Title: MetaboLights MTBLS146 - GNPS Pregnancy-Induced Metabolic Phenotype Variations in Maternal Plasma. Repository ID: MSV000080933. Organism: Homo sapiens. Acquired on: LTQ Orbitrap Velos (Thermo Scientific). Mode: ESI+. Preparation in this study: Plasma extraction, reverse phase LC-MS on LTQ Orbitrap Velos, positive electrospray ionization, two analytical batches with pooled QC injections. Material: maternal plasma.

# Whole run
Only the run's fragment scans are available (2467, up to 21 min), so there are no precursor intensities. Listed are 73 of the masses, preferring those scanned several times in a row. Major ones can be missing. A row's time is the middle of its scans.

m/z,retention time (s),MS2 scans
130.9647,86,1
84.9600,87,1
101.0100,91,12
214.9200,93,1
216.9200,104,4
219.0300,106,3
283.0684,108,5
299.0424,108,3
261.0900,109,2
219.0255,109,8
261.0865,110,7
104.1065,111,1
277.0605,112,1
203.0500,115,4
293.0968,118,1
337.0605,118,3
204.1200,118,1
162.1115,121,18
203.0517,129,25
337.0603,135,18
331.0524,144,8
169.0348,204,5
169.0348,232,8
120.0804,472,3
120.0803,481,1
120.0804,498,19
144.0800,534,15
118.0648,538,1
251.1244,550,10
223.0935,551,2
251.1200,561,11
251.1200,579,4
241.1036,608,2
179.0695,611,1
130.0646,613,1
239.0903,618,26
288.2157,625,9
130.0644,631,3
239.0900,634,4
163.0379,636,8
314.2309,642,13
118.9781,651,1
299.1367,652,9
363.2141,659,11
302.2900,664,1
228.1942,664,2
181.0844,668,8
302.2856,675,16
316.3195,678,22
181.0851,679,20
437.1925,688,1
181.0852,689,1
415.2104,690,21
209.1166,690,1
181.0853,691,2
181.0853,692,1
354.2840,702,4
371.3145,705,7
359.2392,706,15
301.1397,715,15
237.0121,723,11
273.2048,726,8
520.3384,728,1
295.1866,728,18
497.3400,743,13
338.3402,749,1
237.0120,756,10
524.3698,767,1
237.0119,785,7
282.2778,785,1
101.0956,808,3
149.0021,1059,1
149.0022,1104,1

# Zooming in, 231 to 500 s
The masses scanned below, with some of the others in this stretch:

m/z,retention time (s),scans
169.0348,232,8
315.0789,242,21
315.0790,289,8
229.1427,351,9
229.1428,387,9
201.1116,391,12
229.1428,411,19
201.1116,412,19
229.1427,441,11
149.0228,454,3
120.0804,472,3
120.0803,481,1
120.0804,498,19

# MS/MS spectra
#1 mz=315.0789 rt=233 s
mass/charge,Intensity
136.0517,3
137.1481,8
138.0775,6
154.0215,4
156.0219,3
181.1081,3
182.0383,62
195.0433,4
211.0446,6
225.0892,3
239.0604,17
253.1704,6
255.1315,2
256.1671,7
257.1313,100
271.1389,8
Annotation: Composition C10H16N2NaO8+; not identified further. This scan alone may not settle the call. Much of the strong signal is not assigned to this ion.

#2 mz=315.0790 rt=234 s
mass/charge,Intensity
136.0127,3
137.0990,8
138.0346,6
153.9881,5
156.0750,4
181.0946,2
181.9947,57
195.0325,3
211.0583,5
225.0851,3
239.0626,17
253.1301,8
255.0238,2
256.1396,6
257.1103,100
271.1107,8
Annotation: Composition C10H16N2NaO8+; not identified further. This scan alone may not settle the call. Much of the strong signal is not assigned to this ion.

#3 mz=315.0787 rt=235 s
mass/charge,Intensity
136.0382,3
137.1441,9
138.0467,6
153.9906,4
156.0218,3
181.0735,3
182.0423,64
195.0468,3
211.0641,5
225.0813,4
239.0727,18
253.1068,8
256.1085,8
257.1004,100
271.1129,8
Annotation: Best ion formula, uncertain: C10H16N2NaO8+. This scan alone may not settle the call. Much of the strong signal is not assigned to this ion.

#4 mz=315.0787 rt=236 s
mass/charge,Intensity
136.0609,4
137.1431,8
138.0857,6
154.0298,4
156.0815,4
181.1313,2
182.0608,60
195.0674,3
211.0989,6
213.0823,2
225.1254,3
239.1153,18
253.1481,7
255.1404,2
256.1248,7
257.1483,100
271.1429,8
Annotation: Best ion formula, uncertain: C10H16N2NaO8+. This scan alone may not settle the call. Much of the strong signal is not assigned to this ion.

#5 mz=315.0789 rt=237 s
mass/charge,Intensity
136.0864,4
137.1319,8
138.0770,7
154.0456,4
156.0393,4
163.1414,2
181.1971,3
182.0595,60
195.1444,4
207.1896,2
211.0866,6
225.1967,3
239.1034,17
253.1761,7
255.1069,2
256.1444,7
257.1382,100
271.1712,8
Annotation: Best ion formula, uncertain: C10H16N2NaO8+. This scan alone may not settle the call. Much of the strong signal is not assigned to this ion.

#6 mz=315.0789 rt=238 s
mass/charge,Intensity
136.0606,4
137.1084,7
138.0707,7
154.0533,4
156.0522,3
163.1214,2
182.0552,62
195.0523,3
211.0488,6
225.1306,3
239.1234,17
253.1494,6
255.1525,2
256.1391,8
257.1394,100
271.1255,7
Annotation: Composition C10H16N2NaO8+; not identified further. This scan alone may not settle the call. Much of the strong signal is not assigned to this ion.

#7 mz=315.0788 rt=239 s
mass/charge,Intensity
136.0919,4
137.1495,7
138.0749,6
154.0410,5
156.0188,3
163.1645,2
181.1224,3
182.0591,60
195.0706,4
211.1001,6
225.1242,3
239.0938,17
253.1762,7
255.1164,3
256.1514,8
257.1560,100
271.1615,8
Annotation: Best ion formula, uncertain: C10H16N2NaO8+. This scan alone may not settle the call. Much of the strong signal is not assigned to this ion.

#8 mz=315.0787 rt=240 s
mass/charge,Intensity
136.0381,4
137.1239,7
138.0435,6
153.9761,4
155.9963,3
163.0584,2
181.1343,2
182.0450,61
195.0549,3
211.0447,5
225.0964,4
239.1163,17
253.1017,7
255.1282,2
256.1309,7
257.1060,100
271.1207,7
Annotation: Best ion formula, uncertain: C10H16N2NaO8+. This scan alone may not settle the call. Much of the strong signal is not assigned to this ion.

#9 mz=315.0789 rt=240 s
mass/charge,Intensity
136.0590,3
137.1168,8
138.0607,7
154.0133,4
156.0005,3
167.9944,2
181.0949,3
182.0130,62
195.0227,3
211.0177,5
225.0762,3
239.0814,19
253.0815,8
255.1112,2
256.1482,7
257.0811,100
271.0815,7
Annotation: Composition C10H16N2NaO8+; not identified further. This scan alone may not settle the call. Much of the strong signal is not assigned to this ion.

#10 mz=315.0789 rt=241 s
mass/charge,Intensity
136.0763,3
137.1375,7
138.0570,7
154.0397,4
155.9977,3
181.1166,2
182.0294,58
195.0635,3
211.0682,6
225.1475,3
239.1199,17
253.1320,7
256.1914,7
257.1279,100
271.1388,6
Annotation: Best ion formula, uncertain: C10H16N2NaO8+. This scan alone may not settle the call. Much of the strong signal is not assigned to this ion.

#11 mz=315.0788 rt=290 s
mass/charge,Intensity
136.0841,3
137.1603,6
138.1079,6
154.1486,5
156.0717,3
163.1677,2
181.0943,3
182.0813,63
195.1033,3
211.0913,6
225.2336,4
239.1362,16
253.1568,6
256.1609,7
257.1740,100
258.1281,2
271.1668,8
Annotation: Best ion formula, uncertain: C10H16N2NaO8+. This scan alone may not settle the call. Much of the strong signal is not assigned to this ion.

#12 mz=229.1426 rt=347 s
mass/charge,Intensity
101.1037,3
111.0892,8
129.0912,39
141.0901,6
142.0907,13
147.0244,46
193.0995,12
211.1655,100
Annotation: Best ion formula, uncertain: C12H21O4+. This scan alone may not settle the call. Much of the strong signal is not assigned to this ion.

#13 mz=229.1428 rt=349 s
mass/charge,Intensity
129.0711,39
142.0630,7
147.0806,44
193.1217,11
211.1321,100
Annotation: Composition C12H21O4+; not identified further. Confidence 0.94.
Assigned peaks: 129.0711 = C10H9+; 147.0806 = C10H11O+; 193.1217 = C12H17O2+ (2 H2O lost); 211.1321 = C12H19O3+ (H2O lost)

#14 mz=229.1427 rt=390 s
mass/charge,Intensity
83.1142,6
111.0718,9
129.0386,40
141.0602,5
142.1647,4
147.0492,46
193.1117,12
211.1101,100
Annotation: Best ion formula, uncertain: C12H21O4+. This scan alone may not settle the call. Much of the strong signal is not assigned to this ion.

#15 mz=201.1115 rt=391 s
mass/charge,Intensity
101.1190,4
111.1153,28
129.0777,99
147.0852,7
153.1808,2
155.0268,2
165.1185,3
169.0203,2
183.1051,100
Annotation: Best ion formula, uncertain: C10H17O4+. This scan alone may not settle the call. Much of the strong signal is not assigned to this ion.

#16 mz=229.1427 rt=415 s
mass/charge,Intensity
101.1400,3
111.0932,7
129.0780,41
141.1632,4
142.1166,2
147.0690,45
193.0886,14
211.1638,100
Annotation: Composition C12H21O4+; not identified further. This scan alone may not settle the call. Much of the strong signal is not assigned to this ion.

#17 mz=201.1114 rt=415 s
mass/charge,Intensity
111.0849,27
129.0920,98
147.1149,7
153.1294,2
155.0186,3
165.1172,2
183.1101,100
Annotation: Best ion formula, uncertain: C10H17O4+. This scan alone may not settle the call. Much of the strong signal is not assigned to this ion.

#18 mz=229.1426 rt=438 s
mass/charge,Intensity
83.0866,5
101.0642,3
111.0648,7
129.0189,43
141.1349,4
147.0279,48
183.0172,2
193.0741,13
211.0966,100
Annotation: Composition C12H21O4+; not identified further. This scan alone may not settle the call. Much of the strong signal is not assigned to this ion.

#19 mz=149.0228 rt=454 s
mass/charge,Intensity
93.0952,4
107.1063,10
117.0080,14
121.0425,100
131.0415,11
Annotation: Best ion formula, uncertain: C8H5O3+. This scan alone may not settle the call. Much of the strong signal is not assigned to this ion.

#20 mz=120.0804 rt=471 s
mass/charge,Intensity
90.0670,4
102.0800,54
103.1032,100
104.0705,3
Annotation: Best ion formula, uncertain: C8H10N+. This scan alone may not settle the call. Much of the strong signal is not assigned to this ion.

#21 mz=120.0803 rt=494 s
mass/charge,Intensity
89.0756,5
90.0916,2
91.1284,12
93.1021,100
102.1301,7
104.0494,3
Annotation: Best ion formula, uncertain: C8H10N+. This scan alone may not settle the call. Much of the strong signal is not assigned to this ion.

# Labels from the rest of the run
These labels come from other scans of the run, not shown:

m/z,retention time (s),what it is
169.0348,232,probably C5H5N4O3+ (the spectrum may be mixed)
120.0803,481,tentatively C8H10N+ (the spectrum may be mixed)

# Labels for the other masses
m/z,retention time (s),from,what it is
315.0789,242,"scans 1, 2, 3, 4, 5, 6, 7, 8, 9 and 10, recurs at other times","probably C10H16N2NaO8+ (the spectrum may be mixed) (perhaps background, or a peak's tail)"
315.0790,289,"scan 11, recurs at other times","tentatively C10H16N2NaO8+ (the spectrum may be mixed) (perhaps background, or a peak's tail)"
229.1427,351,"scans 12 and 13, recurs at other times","tentatively C12H21O4+ (the spectrum may be mixed) (perhaps background, or a peak's tail)"
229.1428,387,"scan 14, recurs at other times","tentatively C12H21O4+ (the spectrum may be mixed) (perhaps background, or a peak's tail)"
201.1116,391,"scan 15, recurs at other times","tentatively C10H17O4+ (the spectrum may be mixed) (perhaps background, or a peak's tail)"
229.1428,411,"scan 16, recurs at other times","probably C12H21O4+ (the spectrum may be mixed) (perhaps background, or a peak's tail)"
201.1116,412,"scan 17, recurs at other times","tentatively C10H17O4+ (the spectrum may be mixed) (perhaps background, or a peak's tail)"
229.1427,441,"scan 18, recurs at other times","probably C12H21O4+ (the spectrum may be mixed) (perhaps background, or a peak's tail)"
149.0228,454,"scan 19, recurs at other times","tentatively C8H5O3+ (the spectrum may be mixed) (perhaps background, or a peak's tail)"
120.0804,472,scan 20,tentatively C8H10N+ (the spectrum may be mixed)
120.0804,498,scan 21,tentatively C8H10N+ (the spectrum may be mixed)